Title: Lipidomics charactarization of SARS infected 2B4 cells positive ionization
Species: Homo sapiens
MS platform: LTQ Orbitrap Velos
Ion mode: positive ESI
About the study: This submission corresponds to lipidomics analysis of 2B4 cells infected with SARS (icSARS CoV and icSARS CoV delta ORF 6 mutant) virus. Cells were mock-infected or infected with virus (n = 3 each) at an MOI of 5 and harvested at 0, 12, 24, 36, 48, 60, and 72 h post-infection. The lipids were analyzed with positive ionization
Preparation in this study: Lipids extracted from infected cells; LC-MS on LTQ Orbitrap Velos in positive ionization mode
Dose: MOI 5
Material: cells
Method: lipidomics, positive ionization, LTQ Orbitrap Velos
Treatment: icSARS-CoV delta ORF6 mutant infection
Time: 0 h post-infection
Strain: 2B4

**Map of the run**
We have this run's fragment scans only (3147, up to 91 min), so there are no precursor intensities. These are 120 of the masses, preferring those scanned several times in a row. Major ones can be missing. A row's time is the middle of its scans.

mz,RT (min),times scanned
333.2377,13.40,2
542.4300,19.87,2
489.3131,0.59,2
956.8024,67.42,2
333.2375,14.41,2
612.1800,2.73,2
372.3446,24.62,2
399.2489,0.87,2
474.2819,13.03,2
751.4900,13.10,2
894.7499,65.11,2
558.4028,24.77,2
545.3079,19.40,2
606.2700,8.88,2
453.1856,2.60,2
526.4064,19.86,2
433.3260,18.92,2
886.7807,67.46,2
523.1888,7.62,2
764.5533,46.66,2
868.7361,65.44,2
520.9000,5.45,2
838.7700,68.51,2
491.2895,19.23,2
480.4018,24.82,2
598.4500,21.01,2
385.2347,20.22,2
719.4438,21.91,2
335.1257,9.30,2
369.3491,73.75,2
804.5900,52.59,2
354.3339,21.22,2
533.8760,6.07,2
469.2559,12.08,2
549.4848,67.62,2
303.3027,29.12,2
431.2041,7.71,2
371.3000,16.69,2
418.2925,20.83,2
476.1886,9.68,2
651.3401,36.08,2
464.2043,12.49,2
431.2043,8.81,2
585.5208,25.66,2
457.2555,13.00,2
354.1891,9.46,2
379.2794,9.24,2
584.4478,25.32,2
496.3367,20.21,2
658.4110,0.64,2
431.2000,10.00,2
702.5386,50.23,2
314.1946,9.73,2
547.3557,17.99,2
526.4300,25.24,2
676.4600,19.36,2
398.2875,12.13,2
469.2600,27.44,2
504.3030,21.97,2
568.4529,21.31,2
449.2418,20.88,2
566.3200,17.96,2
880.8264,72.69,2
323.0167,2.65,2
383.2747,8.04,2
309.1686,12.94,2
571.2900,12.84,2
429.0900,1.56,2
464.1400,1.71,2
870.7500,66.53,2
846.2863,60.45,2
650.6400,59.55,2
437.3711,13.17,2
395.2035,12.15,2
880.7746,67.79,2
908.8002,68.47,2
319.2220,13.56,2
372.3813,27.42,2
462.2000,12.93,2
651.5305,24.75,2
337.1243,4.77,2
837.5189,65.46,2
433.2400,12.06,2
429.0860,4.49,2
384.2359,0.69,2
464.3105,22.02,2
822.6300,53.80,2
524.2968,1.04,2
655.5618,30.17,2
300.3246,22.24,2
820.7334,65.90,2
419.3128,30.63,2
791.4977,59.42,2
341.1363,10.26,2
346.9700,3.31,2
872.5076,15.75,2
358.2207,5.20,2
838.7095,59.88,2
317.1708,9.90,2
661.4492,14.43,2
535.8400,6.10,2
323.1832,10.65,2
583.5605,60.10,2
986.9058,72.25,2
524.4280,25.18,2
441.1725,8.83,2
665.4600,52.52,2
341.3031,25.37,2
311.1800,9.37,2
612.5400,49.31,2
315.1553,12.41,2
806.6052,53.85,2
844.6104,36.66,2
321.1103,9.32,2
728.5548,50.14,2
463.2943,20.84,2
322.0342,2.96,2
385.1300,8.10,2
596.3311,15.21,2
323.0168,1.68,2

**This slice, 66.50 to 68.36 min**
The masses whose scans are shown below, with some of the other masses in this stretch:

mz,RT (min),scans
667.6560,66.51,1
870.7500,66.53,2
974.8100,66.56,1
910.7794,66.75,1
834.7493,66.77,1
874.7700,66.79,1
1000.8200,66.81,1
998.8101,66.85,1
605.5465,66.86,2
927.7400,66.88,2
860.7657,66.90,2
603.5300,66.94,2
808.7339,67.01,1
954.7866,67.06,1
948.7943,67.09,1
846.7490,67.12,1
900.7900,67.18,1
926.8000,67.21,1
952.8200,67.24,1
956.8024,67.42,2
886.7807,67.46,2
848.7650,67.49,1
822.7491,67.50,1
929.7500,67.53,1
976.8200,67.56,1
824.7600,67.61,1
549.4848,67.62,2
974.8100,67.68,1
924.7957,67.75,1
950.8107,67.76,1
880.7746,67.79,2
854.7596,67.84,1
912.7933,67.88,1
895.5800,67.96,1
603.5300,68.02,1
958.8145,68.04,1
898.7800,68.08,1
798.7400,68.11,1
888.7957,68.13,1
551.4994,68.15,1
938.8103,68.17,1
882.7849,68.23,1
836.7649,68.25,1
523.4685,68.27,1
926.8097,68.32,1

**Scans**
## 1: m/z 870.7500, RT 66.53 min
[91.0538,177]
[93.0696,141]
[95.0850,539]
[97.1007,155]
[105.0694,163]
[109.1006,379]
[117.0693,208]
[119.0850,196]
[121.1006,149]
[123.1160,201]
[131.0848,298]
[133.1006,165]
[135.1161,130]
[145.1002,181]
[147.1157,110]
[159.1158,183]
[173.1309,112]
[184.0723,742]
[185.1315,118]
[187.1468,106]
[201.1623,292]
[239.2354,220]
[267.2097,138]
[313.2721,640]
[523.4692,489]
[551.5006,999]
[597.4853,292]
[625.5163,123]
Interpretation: [M+NH4]+ of TG 52:5, C55H96O6 (rule-based lipid annotation). Only the total of carbons and double bonds is known.
Annotated peaks:
- 91.0538: C7H7+
- 93.0696: C7H9+
- 95.0850: C7H11+
- 97.1007: C7H13+
- 105.0694: C8H9+
- 109.1006: C8H13+
- 117.0693: C9H9+
- 119.0850: C9H11+
- 121.1006: C9H13+
- 123.1160: C9H15+
- 131.0848: C10H11+
- 133.1006: C10H13+
- 135.1161: C10H15+
- 145.1002: C11H13+
- 147.1157: C11H15+
- 159.1158: C12H15+
- 173.1309: C13H17+
- 185.1315: C14H17+
- 187.1468: C14H19+
- 201.1623: C15H21+
- 239.2354: C16H31O+
- 267.2097: C20H27+
- 313.2721: C19H37O3+
- 523.4692: C33H63O4+
- 551.5006: C35H67O4+
- 597.4853: C39H65O4+
- 625.5163: C41H69O4+

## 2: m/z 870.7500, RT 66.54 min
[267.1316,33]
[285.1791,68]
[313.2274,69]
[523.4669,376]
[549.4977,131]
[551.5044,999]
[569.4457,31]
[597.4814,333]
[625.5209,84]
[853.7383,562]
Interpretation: The ion is C55H100NO6+. Estimated probability 0.97. Likely class: Glycerolipids.
Annotated peaks:
- 523.4669: C33H63O4+
- 549.4977: C39H65O+
- 551.5044: C38H65NO+•

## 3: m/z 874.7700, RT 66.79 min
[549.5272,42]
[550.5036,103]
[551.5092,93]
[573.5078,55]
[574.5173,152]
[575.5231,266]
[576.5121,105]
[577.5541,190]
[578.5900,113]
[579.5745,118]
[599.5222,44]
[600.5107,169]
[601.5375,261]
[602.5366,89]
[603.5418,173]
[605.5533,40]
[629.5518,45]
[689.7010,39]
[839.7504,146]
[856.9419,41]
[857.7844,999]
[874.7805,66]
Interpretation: Tentative composition C55H102NO6+. The selected precursor is its M+2 isotope peak.

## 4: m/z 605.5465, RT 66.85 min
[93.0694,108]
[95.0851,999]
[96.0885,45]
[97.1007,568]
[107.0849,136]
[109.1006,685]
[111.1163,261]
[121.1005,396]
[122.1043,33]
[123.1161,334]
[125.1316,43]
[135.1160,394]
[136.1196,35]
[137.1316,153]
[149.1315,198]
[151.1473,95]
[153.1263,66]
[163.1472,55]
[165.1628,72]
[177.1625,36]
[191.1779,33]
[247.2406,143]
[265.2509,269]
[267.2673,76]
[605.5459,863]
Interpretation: Ion C39H73O4+, likely [M+H-H2O]+ of C39H74O5; structure open. Estimated probability 0.95. Likely class: Glycerolipids.
Annotated peaks:
- 93.0694: C7H9+
- 95.0851: C7H11+
- 97.1007: C7H13+
- 107.0849: C8H11+
- 109.1006: C8H13+
- 111.1163: C8H15+
- 121.1005: C9H13+
- 123.1161: C9H15+
- 125.1316: C9H17+
- 135.1160: C10H15+
- 137.1316: C10H17+
- 149.1315: C11H17+
- 151.1473: C11H19+
- 153.1263: C10H17O+
- 163.1472: C12H19+
- 165.1628: C12H21+
- 247.2406: C18H31+
- 265.2509: C18H33O+
- 267.2673: C18H35O+
- 605.5459: C39H73O4+ (precursor)

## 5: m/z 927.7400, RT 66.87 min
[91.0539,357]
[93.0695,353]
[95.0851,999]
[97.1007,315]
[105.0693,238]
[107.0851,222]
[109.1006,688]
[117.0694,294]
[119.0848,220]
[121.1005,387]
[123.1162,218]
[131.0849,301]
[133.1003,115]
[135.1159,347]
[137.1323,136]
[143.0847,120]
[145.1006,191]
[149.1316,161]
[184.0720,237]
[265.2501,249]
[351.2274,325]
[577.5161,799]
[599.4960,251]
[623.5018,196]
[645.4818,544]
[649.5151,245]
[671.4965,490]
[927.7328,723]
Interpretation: Tentative composition C59H100NaO6+.
Annotated peaks:
- 91.0539: C7H7+
- 93.0695: C7H9+
- 95.0851: C7H11+
- 97.1007: C7H13+
- 105.0693: C8H9+
- 107.0851: C8H11+
- 109.1006: C8H13+
- 117.0694: C9H9+
- 119.0848: C9H11+
- 121.1005: C9H13+
- 123.1162: C9H15+
- 131.0849: C10H11+
- 133.1003: C10H13+
- 135.1159: C10H15+
- 137.1323: C10H17+
- 143.0847: C11H11+
- 145.1006: C11H13+
- 149.1316: C11H17+
- 351.2274: C22H32NaO2+
- 599.4960: C37H68NaO4+
- 623.5018: C41H67O4+
- 671.4965: C43H68NaO4+
- 927.7328: C59H100NaO6+ (precursor)

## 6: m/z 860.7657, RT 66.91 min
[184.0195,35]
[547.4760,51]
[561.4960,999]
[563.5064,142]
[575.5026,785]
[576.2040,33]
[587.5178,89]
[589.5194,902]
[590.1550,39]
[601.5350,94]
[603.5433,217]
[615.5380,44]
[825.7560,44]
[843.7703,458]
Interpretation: The ion is C54H102NO6+. Estimated probability 0.99. Likely class: Glycerolipids.
Annotated peaks:
- 575.5026: C37H67O4+
- 601.5350: C36H73O6+

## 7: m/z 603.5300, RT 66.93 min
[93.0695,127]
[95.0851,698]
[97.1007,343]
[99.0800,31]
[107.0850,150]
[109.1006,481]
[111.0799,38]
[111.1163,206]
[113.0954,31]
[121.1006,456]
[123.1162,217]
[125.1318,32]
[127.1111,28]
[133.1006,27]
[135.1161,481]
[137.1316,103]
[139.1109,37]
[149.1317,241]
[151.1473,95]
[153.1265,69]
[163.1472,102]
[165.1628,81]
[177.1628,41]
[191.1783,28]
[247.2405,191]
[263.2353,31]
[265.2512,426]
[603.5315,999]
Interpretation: Ion C39H71O4+, likely [M+H-H2O]+ of C39H72O5; structure open. Estimated probability 0.96. Likely class: Glycerolipids.
Annotated peaks:
- 93.0695: C7H9+
- 95.0851: C7H11+
- 97.1007: C7H13+
- 99.0800: C6H11O+
- 107.0850: C8H11+
- 109.1006: C8H13+
- 111.0799: C7H11O+
- 111.1163: C8H15+
- 113.0954: C7H13O+
- 121.1006: C9H13+
- 123.1162: C9H15+
- 125.1318: C9H17+
- 135.1161: C10H15+
- 137.1316: C10H17+
- 139.1109: C9H15O+
- 149.1317: C11H17+
- 151.1473: C11H19+
- 153.1265: C10H17O+
- 163.1472: C12H19+
- 165.1628: C12H21+
- 177.1628: C13H21+
- 191.1783: C14H23+
- 247.2405: C18H31+
- 263.2353: C18H31O+
- 265.2512: C18H33O+
- 603.5315: C39H71O4+ (precursor)

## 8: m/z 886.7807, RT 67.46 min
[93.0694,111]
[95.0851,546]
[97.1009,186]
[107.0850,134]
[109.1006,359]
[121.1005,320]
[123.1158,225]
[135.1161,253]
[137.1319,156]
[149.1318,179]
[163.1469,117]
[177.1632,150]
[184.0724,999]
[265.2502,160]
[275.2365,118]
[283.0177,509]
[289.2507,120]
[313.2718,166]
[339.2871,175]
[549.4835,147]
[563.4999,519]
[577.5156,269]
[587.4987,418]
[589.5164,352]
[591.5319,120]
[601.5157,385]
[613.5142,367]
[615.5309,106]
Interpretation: triacylglycerol; TG 53:4; C56H100O6; [M+NH4]+.
Annotated peaks:
- 93.0694: C7H9+
- 95.0851: C7H11+
- 97.1009: C7H13+
- 107.0850: C8H11+
- 109.1006: C8H13+
- 121.1005: C9H13+
- 123.1158: C9H15+
- 135.1161: C10H15+
- 137.1319: C10H17+
- 149.1318: C11H17+
- 163.1469: C12H19+
- 177.1632: C13H21+
- 265.2502: C18H33O+
- 275.2365: C19H31O+
- 289.2507: C20H33O+
- 313.2718: C19H37O3+
- 339.2871: C21H39O3+
- 549.4835: C35H65O4+
- 563.4999: C36H67O4+
- 577.5156: C37H69O4+
- 587.4987: C38H67O4+
- 589.5164: C38H69O4+
- 591.5319: C38H71O4+
- 601.5157: C39H69O4+
- 613.5142: C40H69O4+
- 615.5309: C40H71O4+

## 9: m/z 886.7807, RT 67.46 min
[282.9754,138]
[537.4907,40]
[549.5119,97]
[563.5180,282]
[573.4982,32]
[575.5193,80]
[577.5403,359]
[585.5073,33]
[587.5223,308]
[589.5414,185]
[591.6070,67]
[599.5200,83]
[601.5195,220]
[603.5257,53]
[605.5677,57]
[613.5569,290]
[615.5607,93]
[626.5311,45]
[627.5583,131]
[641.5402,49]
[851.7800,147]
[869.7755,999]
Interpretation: The ion is C56H104NO6+. Estimated probability 0.97. Likely class: Glycerolipids.
Annotated peaks:
- 575.5193: C34H71O6+
- 587.5223: C35H71O6+
- 589.5414: C38H71NO3+•
- 591.6070: C40H79O2+
- 599.5200: C36H71O6+
- 626.5311: C37H72NO6+
- 627.5583: C41H73NO3+•
- 869.7755: C56H103NO5+•

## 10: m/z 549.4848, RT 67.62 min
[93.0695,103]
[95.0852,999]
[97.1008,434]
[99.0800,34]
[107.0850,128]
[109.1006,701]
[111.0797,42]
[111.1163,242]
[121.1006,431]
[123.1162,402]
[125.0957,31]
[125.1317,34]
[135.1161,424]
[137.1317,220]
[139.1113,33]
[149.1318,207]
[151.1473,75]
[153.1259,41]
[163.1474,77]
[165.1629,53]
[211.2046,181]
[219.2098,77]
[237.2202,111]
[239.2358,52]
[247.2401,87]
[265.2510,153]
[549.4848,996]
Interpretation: The ion is C35H65O4+. Estimated probability 0.99. Likely class: Glycerolipids.
Annotated peaks:
- 93.0695: C7H9+
- 95.0852: C7H11+
- 97.1008: C7H13+
- 107.0850: C8H11+
- 109.1006: C8H13+
- 111.0797: C7H11O+
- 111.1163: C8H15+
- 121.1006: C9H13+
- 123.1162: C9H15+
- 135.1161: C10H15+
- 137.1317: C10H17+
- 149.1318: C11H17+
- 151.1473: C11H19+
- 153.1259: C10H17O+
- 163.1474: C12H19+
- 165.1629: C12H21+
- 211.2046: C14H27O+
- 219.2098: C16H27+
- 237.2202: C16H29O+
- 239.2358: C16H31O+
- 247.2401: C18H31+
- 265.2510: C18H33O+
- 549.4848: C35H65O4+ (precursor)

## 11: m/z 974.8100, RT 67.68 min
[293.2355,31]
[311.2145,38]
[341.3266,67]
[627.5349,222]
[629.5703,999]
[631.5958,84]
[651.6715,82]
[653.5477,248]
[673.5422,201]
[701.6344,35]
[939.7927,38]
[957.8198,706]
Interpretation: The ion is C63H108NO6+. Estimated probability 0.95.
Annotated peaks:
- 627.5349: C44H69NO+•
- 629.5703: C38H77O6+
- 653.5477: C43H73O4+
- 673.5422: C45H71NO3+•

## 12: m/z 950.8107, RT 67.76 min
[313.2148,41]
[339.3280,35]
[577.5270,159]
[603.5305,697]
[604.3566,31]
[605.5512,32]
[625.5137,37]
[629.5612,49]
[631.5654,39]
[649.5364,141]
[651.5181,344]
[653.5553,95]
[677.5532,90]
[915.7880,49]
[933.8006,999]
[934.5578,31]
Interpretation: The ion is C61H108NO6+. Estimated probability 1.00. Likely class: Glycerolipids.
Annotated peaks:
- 313.2148: C21H29O2+
- 603.5305: C39H71O4+
- 629.5612: C45H73O+
- 649.5364: C40H73O6+
- 651.5181: C42H69NO4+•

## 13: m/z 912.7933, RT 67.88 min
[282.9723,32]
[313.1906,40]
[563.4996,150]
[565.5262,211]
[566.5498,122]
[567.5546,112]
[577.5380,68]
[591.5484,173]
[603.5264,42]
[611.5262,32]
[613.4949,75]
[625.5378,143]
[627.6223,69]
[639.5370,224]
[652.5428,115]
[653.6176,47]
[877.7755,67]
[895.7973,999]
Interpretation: Tentative composition C58H106NO6+. Estimated probability 0.83. Likely class: Glycerolipids.
Annotated peaks:
- 563.4996: C36H67O4+
- 566.5498: C36H72NO3+
- 591.5484: C42H71O+
- 625.5378: C38H73O6+
- 653.6176: C45H81O2+
- 895.7973: C58H105NO5+•

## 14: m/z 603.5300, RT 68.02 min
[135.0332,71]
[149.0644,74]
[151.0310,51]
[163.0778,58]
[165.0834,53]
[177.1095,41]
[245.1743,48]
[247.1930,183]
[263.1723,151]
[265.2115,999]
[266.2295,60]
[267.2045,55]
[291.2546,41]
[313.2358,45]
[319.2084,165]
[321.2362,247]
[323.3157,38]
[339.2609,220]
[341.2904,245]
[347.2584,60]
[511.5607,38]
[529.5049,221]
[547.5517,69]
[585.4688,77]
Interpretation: The ion is C39H71O4+. This scan alone may not settle the call. Some main peaks are unassigned, so the spectrum may be mixed.

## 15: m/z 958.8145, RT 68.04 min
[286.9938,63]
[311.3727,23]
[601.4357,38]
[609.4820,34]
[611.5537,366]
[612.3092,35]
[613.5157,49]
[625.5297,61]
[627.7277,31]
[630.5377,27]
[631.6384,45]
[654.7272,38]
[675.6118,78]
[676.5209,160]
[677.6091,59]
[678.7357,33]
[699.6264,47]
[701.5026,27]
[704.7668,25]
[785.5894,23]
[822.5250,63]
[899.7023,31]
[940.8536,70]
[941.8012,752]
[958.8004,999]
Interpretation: Tentative composition C56H113NO8P+.

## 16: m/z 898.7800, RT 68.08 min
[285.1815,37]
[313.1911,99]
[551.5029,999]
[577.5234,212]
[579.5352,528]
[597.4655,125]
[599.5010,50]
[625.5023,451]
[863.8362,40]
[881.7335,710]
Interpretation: The ion is C57H104NO6+. Estimated probability 0.92.
Annotated peaks:
- 579.5352: C40H69NO+•
- 599.5010: C39H67O4+
- 625.5023: C40H67NO4+•

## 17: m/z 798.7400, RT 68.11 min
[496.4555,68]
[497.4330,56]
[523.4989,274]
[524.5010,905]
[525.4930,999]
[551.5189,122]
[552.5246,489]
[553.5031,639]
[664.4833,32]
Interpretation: Tentative composition C49H98NO6+. The selected precursor is its M+2 isotope peak.

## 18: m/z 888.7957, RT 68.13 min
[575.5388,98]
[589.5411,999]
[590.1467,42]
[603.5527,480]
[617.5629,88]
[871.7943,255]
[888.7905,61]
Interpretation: Tentative composition C56H106NO6+. Estimated probability 0.83.
Annotated peaks:
- 575.5388: C38H71O3+
- 589.5411: C38H71NO3+•
- 603.5527: C36H75O6+
- 871.7943: C56H105NO5+•
- 888.7905: C56H106NO6+ (precursor)

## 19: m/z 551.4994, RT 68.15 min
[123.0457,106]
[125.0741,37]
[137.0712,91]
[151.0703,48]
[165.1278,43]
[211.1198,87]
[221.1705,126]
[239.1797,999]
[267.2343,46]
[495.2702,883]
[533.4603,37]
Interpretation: The ion is C35H67O4+. This scan alone may not settle the call.

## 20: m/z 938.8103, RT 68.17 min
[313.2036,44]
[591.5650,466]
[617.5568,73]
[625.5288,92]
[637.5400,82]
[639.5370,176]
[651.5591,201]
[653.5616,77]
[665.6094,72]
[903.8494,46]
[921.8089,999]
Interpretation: Tentative composition C60H108NO6+. Estimated probability 0.84. Likely class: Glycerolipids.
Annotated peaks:
- 921.8089: C60H107NO5+•

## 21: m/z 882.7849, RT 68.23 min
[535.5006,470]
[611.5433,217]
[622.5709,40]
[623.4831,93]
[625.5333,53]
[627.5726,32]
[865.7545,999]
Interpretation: Tentative composition C57H104NO5+.

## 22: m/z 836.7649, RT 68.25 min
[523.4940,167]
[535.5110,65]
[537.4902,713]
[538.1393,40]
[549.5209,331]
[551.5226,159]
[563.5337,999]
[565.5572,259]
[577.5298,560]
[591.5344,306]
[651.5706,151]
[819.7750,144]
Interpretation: Tentative composition C52H102NO6+. This scan alone may not settle the call.

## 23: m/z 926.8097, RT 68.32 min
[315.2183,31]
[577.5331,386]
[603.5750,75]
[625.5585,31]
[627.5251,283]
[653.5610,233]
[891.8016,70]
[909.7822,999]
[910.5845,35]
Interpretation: Ion C59H108NO6+, likely [M+NH4]+ of C59H104O6; structure open. Estimated probability 0.83.
Annotated peaks:
- 577.5331: C41H69O+
- 909.7822: C59H105O6+ loss of NH3

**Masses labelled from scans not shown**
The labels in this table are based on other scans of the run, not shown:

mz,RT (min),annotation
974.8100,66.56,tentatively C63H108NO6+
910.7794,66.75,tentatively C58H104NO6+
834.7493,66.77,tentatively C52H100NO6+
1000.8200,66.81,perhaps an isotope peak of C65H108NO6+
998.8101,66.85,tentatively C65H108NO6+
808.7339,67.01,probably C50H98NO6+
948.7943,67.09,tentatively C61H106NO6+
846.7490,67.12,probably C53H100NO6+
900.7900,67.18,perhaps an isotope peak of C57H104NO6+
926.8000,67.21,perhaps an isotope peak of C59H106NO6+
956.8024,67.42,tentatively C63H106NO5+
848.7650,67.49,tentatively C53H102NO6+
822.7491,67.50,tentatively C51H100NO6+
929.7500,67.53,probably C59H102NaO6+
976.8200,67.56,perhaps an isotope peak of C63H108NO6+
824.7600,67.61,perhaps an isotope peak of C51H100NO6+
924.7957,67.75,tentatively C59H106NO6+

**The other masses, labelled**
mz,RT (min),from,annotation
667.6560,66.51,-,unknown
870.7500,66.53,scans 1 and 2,"TG 52:5, C55H96O6 [M+NH4]+"
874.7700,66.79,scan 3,perhaps an isotope peak of C55H102NO6+
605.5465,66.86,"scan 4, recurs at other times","probably C39H74O5 [M+H-H2O]+ (perhaps background, or a peak's tail)"
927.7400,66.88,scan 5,tentatively C59H100NaO6+
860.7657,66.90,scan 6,C54H102NO6+
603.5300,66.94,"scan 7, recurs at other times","probably C39H72O5 [M+H-H2O]+ (perhaps background, or a peak's tail)"
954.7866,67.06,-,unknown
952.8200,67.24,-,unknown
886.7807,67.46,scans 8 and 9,"TG 53:4, C56H100O6 [M+NH4]+"
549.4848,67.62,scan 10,C35H65O4+
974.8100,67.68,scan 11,C63H108NO6+
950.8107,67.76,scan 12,C61H108NO6+
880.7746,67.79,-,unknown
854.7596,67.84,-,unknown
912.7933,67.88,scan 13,tentatively C58H106NO6+
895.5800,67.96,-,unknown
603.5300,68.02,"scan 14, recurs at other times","probably C39H71O4+ (the spectrum may be mixed) (perhaps background, or a peak's tail)"
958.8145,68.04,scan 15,tentatively C56H113NO8P+
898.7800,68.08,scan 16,C57H104NO6+
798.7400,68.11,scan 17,perhaps an isotope peak of C49H98NO6+
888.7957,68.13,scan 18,tentatively C56H106NO6+
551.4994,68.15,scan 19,probably C35H67O4+
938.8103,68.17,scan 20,tentatively C60H108NO6+
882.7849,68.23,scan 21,tentatively C57H104NO5+
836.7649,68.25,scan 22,tentatively C52H102NO6+
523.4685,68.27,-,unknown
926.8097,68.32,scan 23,probably C59H104O6 [M+NH4]+